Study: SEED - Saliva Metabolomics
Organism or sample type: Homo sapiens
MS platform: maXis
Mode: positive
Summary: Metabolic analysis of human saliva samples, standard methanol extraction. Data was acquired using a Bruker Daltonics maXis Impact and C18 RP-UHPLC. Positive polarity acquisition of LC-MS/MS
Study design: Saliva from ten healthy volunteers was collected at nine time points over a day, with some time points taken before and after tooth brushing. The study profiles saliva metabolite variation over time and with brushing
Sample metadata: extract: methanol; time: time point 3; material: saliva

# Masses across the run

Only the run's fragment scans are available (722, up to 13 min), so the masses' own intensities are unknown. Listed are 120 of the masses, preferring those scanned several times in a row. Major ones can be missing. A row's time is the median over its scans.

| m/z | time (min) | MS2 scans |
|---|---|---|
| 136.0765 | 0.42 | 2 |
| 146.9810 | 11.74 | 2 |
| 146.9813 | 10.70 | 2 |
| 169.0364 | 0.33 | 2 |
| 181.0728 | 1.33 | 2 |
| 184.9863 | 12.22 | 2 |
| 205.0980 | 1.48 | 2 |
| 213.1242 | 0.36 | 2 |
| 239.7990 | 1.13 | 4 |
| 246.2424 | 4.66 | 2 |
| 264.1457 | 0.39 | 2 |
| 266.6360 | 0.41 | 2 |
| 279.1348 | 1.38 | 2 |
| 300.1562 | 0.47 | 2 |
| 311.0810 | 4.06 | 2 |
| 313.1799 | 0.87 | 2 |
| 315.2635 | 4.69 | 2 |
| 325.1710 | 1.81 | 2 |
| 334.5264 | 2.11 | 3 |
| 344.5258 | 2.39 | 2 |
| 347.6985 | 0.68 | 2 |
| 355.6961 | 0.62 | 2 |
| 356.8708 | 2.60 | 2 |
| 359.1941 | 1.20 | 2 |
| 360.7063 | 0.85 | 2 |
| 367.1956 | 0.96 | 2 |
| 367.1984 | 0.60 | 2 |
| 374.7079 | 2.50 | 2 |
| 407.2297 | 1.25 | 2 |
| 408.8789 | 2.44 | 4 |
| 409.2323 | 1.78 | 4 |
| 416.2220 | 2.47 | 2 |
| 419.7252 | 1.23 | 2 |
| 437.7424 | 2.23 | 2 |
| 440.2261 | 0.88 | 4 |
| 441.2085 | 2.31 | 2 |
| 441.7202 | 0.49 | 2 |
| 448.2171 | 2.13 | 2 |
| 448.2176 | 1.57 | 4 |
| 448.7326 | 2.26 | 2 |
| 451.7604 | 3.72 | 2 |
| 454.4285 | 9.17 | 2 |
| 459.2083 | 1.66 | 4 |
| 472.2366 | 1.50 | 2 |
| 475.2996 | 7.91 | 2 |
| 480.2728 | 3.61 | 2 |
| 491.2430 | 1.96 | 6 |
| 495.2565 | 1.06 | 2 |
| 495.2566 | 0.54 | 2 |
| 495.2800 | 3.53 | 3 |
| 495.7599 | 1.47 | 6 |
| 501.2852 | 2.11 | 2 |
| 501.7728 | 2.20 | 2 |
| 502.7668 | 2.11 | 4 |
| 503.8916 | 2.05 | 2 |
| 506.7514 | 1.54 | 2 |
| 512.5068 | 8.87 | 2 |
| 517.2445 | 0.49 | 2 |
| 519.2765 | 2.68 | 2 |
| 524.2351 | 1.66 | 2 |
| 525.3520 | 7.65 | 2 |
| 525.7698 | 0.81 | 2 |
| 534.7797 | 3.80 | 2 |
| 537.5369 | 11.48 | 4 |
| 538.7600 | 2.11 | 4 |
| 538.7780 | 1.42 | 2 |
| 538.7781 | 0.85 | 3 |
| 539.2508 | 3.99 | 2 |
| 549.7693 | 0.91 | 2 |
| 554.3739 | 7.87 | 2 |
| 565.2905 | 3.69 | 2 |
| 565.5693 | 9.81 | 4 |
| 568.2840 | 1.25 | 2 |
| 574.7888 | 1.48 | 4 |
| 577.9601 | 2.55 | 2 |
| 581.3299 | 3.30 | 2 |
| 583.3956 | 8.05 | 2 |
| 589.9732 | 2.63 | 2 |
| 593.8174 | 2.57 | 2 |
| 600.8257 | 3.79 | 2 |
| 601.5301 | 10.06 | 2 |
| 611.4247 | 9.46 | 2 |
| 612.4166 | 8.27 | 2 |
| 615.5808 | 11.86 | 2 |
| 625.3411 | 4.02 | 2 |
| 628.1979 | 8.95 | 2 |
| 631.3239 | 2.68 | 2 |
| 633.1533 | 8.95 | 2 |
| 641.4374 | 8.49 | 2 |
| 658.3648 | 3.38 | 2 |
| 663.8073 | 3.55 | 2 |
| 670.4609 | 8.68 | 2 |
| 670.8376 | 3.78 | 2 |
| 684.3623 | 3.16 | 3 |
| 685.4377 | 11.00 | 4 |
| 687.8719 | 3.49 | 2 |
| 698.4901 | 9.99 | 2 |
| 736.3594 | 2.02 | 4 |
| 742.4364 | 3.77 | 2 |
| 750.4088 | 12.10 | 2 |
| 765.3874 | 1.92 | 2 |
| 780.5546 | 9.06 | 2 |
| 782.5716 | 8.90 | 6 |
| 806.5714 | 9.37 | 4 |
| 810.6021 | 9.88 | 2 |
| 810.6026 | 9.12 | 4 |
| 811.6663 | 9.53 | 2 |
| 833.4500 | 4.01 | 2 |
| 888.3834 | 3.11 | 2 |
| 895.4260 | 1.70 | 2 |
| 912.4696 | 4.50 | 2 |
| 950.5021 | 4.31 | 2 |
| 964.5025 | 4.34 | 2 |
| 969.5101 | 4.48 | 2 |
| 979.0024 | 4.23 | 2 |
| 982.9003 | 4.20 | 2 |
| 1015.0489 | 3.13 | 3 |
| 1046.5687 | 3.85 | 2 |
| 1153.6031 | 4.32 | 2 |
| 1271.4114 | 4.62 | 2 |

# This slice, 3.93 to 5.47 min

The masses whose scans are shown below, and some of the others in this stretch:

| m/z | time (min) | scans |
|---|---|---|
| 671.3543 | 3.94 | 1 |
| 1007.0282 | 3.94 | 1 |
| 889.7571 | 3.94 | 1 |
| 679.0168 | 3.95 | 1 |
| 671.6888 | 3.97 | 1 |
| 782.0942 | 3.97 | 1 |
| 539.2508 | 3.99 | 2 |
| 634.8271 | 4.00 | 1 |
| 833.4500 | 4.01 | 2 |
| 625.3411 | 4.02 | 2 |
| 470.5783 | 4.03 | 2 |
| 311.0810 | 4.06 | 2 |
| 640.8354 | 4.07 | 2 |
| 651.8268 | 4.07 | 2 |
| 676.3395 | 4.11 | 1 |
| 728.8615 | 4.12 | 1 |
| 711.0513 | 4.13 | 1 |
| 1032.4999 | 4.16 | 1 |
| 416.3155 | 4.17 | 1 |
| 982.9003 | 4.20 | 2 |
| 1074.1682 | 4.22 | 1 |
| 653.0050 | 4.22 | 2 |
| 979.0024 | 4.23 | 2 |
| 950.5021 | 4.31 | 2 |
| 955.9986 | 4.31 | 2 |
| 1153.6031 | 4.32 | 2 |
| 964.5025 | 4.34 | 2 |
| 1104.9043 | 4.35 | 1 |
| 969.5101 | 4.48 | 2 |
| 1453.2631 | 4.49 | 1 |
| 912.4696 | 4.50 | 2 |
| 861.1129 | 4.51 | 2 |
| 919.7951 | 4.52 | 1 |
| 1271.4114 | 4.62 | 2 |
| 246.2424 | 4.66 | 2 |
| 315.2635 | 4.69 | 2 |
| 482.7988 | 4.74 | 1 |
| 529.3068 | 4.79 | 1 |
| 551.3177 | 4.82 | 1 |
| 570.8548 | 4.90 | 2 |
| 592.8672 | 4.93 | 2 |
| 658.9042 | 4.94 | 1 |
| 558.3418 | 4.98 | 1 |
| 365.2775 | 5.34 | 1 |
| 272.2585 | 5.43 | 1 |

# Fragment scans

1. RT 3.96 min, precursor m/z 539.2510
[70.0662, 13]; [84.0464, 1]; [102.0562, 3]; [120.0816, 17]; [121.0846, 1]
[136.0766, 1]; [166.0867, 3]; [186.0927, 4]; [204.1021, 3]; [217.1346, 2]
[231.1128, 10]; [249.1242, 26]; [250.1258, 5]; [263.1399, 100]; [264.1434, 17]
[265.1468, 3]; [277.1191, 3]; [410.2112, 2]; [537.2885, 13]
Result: Likely formula C28H34N4O7 ([M+H]+, ion C28H35N4O7+). Confidence 1.00.
Peak formulas, by exact mass: m/z 70.0662 C4H8N+; m/z 120.0816 C8H10N+; m/z 231.1128 C13H15N2O2+; m/z 249.1242 C13H17N2O3+; m/z 263.1399 C14H19N2O3+
Chance of each structure for C28H34N4O7 [M+H]+: NC(CCC(=O)O)C(=O)NC(Cc1ccccc1)C(=O)N1CCCC1C(=O)NC(Cc1ccccc1)C(=O)O (in silico) 0.19; NC(CCC(=O)NC(Cc1ccccc1)C(=O)N1CCCC1C(=O)NC(Cc1ccccc1)C(=O)O)C(=O)O (in silico) 0.03; not listed 0.78

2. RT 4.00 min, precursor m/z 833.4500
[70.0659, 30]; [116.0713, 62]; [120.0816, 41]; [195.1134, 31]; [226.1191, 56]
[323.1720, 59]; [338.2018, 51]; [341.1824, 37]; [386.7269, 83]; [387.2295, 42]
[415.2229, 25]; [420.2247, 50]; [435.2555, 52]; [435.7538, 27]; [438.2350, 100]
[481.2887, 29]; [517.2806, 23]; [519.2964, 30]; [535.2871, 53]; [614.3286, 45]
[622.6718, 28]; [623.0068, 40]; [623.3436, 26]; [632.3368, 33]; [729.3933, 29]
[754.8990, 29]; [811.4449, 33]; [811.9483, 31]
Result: Low-mass fragments fit 120.0816 C8H10N+, 116.0713 C5H10NO2+, 70.0659 C4H8N+. Commonly read as 120.0816 (phenylalanine immonium), 70.0659 (proline immonium), though other structures fit. No confident formula. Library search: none.

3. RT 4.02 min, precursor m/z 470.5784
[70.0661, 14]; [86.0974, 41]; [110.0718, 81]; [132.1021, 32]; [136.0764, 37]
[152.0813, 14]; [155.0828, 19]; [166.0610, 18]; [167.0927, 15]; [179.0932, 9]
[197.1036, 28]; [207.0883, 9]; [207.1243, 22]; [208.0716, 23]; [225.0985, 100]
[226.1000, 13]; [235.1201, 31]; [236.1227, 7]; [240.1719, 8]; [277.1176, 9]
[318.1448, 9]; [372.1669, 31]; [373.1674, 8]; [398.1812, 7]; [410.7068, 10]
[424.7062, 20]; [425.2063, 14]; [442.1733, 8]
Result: Low-mass fragments fit 86.0974 C5H12N+, 70.0661 C4H8N+. Commonly read as 86.0974 (leucine or isoleucine immonium), though other structures fit. No confident formula. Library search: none.

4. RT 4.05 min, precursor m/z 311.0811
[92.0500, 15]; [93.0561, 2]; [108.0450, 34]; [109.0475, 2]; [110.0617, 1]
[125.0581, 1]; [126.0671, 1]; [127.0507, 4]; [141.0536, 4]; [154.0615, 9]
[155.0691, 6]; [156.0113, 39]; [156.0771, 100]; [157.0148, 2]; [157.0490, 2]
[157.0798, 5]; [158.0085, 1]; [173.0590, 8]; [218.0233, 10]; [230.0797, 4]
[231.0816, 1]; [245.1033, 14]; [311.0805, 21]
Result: Likely Sulfadimethoxine, COc1cc(NS(=O)(=O)c2ccc(N)cc2)nc(OC)n1 (C12H14N4O4S, [M+H]+). Confidence 0.79.
Peak formulas, by exact mass: m/z 92.0500 C6H6N+ (*c1ccc(N)cc1); m/z 108.0450 C6H6NO+; m/z 154.0615 C6H8N3O2+ (*Nc1cc(OC)nc(OC)n1); m/z 156.0113 C6H6NO2S+ (*S(=O)(=O)c1ccc(N)cc1); m/z 156.0771 C6H10N3O2+ (*Nc1cc(OC)nc(OC)n1); m/z 218.0233 C6H8N3O4S+ (*S(=O)(=O)Nc1cc(OC)nc(OC)n1); m/z 245.1033 C12H13N4O2+; m/z 311.0805 C12H15N4O4S+ (precursor)
Chance of each structure for C12H14N4O4S [M+H]+: Sulfadimethoxine, COc1cc(NS(=O)(=O)c2ccc(N)cc2)nc(OC)n1 0.79; sulphamoprine, COc1cc(OC)nc(NS(=O)(=O)c2ccc(N)cc2)n1 0.09; Sulfadoxine, COc1ncnc(NS(=O)(=O)c2ccc(N)cc2)c1OC 0.05; not listed 0.07

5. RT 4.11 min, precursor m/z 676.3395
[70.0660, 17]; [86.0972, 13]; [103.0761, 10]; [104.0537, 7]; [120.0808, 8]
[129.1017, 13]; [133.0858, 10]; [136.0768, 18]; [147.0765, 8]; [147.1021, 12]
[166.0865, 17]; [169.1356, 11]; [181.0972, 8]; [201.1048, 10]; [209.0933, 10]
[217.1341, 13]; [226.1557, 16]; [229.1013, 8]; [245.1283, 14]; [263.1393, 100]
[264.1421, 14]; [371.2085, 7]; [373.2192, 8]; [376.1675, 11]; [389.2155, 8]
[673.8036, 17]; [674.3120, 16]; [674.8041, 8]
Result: Low-mass fragments fit 169.1356 C9H17N2O+, 147.0765 C5H11N2O3+, 86.0972 C5H12N+, 70.0660 C4H8N+. Commonly read as 70.0660 (proline immonium), though other structures fit. No confident formula. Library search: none.

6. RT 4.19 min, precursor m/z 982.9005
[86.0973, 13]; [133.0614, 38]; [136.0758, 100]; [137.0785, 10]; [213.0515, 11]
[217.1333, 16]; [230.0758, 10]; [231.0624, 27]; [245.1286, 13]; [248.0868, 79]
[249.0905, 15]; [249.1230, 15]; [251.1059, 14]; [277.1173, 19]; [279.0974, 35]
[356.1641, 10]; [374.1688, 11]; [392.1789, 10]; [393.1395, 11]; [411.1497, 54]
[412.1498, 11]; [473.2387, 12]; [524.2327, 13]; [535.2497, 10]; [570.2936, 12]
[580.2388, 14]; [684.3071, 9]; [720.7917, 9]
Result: Low-mass fragments fit 86.0973 C5H12N+. No confident formula. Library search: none.

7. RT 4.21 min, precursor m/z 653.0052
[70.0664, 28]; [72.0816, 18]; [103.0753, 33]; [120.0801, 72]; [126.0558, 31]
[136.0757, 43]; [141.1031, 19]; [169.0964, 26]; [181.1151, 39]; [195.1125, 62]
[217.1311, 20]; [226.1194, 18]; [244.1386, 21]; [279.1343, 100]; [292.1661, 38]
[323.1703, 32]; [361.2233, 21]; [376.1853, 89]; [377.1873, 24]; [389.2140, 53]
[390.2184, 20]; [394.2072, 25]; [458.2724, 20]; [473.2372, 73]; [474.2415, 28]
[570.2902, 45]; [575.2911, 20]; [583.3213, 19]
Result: Low-mass fragments fit 72.0816 C4H10N+, 70.0664 C4H8N+. Commonly read as 70.0664 (proline immonium), though other structures fit. No confident formula. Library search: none.

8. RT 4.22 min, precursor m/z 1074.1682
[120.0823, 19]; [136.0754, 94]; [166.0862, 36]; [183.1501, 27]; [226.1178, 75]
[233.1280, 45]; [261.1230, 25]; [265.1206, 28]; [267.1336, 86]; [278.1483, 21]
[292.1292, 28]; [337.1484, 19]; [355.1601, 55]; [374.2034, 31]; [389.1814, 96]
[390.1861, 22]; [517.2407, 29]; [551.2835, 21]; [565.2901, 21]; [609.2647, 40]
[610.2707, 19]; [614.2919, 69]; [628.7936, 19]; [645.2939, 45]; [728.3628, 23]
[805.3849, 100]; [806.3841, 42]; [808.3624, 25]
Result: Low-mass fragments fit 120.0823 C8H10N+. Commonly read as 120.0823 (phenylalanine immonium), though other structures fit. No confident formula. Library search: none.

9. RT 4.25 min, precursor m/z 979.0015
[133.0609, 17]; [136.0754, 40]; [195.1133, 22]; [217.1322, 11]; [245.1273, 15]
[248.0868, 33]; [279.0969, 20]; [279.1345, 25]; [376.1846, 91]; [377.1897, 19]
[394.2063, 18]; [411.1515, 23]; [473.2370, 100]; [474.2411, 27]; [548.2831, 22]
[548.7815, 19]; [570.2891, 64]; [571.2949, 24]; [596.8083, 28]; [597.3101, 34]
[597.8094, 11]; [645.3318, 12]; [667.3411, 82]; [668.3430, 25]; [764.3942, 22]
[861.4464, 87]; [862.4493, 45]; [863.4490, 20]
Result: No confident formula. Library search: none.

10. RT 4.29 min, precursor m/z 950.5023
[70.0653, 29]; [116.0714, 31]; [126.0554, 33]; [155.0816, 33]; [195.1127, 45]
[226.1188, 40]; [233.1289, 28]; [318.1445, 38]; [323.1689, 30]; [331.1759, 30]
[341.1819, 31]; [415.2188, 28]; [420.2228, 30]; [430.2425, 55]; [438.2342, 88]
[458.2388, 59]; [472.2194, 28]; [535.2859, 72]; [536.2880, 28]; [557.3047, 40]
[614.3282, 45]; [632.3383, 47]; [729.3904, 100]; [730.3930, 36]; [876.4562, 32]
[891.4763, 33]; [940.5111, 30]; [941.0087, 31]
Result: Low-mass fragments fit 116.0714 C5H10NO2+, 70.0653 C4H8N+. Commonly read as 70.0653 (proline immonium), though other structures fit. No confident formula. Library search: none.

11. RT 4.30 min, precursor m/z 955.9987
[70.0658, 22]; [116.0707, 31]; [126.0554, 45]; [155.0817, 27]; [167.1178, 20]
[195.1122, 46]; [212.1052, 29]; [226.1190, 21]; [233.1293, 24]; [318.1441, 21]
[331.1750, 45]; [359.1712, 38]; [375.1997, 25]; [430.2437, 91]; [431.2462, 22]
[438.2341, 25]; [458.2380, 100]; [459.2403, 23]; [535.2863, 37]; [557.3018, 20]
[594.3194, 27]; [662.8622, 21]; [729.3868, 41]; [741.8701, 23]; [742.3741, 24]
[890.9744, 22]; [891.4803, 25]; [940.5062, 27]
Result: Low-mass fragments fit 116.0707 C5H10NO2+, 70.0658 C4H8N+. Commonly read as 70.0658 (proline immonium), though other structures fit. No confident formula. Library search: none.

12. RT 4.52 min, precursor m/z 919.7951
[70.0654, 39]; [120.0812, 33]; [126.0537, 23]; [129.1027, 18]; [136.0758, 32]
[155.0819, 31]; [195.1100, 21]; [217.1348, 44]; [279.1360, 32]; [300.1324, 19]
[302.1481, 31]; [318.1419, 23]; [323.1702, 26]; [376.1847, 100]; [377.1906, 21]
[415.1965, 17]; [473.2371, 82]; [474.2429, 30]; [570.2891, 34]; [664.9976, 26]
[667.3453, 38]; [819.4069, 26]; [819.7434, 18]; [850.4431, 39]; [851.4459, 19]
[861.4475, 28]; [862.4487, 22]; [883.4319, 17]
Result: Low-mass fragments fit 120.0812 C8H10N+, 70.0654 C4H8N+. Commonly read as 120.0812 (phenylalanine immonium), 70.0654 (proline immonium), though other structures fit. No confident formula. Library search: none.

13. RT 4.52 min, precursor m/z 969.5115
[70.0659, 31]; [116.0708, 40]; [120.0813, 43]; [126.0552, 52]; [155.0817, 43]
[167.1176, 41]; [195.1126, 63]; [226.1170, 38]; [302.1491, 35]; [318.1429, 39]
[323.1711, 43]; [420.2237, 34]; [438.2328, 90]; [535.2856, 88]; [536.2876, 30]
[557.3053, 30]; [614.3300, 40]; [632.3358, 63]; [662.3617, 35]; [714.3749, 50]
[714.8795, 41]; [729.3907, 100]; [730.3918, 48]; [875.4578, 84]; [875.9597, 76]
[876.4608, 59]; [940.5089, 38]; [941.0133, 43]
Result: Low-mass fragments fit 120.0813 C8H10N+, 116.0708 C5H10NO2+, 70.0659 C4H8N+. Commonly read as 120.0813 (phenylalanine immonium), 70.0659 (proline immonium), though other structures fit. No confident formula. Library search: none.

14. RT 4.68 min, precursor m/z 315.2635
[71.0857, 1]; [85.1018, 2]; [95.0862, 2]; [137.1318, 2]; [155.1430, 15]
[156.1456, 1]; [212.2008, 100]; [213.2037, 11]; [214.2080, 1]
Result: [M+H]+ of C17H34N2O3; best candidate, uncertain: 2-[3-(decanoylamino)propyl-dimethylazaniumyl]acetate, CCCCCCCCCC(=O)NCCC[N+](C)(C)CC(=O)[O-]. Confidence 0.54.
Peak formulas, by exact mass: m/z 155.1430 C10H19O+; m/z 212.2008 C13H26NO+
Chance of each structure for C17H34N2O3 [M+H]+: 2-[3-(decanoylamino)propyl-dimethylazaniumyl]acetate, CCCCCCCCCC(=O)NCCC[N+](C)(C)CC(=O)[O-] 0.54; not listed 0.46

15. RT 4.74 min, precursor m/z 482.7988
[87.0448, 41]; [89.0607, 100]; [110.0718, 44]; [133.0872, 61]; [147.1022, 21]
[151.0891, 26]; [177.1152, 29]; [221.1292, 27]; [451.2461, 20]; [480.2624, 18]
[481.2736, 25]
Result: Low-mass fragments fit 89.0607 C4H9O2+, 87.0448 C4H7O2+. Commonly read as 89.0607 (polyethylene glycol unit), though other structures fit. No confident formula. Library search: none.

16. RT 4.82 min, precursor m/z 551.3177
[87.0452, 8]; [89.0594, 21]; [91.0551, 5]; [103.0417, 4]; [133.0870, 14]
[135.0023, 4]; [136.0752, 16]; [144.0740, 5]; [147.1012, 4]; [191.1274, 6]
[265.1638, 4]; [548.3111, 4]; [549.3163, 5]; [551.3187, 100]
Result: Low-mass fragments fit 91.0551 C7H7+, 89.0594 C4H9O2+, 87.0452 C4H7O2+. Commonly read as 91.0551 (benzyl or tropylium), 89.0594 (polyethylene glycol unit), though other structures fit. No confident formula. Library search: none.

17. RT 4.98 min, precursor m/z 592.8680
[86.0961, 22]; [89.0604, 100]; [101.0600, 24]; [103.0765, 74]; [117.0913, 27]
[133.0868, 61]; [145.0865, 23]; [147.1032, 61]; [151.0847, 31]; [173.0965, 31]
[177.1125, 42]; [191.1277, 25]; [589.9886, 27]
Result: Low-mass fragments fit 103.0765 C5H11O2+, 89.0604 C4H9O2+, 86.0961 C5H12N+. Commonly read as 89.0604 (polyethylene glycol unit), 86.0961 (leucine or isoleucine immonium), though other structures fit. No confident formula. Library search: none.

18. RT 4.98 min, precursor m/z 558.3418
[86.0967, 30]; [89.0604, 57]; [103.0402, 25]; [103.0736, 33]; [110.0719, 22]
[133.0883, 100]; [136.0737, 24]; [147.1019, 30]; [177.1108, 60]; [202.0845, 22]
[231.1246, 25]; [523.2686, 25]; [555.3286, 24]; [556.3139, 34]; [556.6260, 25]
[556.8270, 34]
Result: Low-mass fragments fit 103.0402 C4H7O3+, 89.0604 C4H9O2+, 86.0967 C5H12N+. Commonly read as 89.0604 (polyethylene glycol unit), 86.0967 (leucine or isoleucine immonium), though other structures fit. No confident formula. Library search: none.

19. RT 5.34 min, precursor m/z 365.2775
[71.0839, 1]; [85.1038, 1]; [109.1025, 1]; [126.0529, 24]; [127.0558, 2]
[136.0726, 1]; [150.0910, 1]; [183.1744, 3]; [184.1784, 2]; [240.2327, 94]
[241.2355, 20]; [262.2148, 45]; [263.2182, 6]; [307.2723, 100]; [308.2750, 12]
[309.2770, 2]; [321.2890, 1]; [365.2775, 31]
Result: [M+Na]+ of C19H38N2O3: Lauramidopropyl betaine, CCCCCCCCCCCC(=O)NCCC[N+](C)(C)CC(=O)[O-], or an isomer much like it. Confidence 0.97.
Peak formulas, by exact mass: m/z 126.0529 C4H9NNaO2+; m/z 240.2327 C15H30NO+; m/z 262.2148 C15H29NNaO+; m/z 307.2723 C17H36N2NaO+; m/z 365.2775 C19H38N2NaO3+ (precursor)

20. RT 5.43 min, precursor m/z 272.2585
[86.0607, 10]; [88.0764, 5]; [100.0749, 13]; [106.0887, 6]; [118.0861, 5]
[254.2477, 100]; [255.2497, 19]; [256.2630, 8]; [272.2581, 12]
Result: Likely formula C16H33NO2 ([M+H]+, ion C16H34NO2+). Confidence 0.80.
Peak formulas, by exact mass: m/z 86.0607 C4H8NO+; m/z 88.0764 C4H10NO+; m/z 118.0861 C5H12NO2+; m/z 254.2477 C16H32NO+; m/z 272.2581 C16H34NO2+ (precursor)
Chance of each structure for C16H33NO2 [M+H]+: CCCCCCCCCCCCN1CCOC(O)C1 (in silico) 0.11; not listed 0.89

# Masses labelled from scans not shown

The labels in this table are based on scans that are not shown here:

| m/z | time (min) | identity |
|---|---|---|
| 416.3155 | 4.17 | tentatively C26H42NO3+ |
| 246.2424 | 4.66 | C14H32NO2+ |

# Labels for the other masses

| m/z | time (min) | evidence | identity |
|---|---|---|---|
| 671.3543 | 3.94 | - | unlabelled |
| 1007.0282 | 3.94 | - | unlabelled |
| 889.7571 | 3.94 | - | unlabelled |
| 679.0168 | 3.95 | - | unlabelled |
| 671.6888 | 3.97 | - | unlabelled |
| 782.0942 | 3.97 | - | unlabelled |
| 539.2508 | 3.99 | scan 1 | probably C28H34N4O7 [M+H]+ |
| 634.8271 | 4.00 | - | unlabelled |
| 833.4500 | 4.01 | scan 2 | unlabelled |
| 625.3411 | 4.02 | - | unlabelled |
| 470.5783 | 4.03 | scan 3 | unlabelled |
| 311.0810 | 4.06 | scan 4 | likely Sulfadimethoxine, C12H14N4O4S [M+H]+, often an added standard |
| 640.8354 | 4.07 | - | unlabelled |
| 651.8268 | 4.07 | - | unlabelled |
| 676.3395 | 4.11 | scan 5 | unlabelled |
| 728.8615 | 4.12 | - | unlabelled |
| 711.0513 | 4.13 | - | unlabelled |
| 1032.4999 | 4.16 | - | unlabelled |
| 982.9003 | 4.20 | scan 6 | unlabelled |
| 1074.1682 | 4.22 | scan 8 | unlabelled |
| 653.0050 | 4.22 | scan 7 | unlabelled |
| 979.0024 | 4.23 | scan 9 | unlabelled |
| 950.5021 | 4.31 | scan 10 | unlabelled |
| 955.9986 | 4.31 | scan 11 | unlabelled |
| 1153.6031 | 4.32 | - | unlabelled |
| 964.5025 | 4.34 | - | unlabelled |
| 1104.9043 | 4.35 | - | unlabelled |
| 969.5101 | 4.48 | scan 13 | unlabelled |
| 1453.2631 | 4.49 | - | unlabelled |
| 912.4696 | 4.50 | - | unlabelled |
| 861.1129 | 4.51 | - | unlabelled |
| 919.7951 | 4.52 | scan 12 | unlabelled |
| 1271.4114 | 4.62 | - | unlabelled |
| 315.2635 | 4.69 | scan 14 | tentatively 2-[3-(decanoylamino)propyl-dimethylazaniumyl]acetate, C17H34N2O3 [M+H]+, usually a lab contaminant |
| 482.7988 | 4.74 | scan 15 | unlabelled |
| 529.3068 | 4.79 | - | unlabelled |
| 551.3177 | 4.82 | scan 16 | unlabelled |
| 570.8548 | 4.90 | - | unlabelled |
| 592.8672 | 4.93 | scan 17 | unlabelled |
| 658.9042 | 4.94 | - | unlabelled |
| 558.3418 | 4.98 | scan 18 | unlabelled |
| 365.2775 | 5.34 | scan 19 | Lauramidopropyl betaine or an isomer, C19H38N2O3 [M+Na]+, usually a lab contaminant |
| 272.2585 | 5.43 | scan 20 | probably C16H33NO2 [M+H]+ |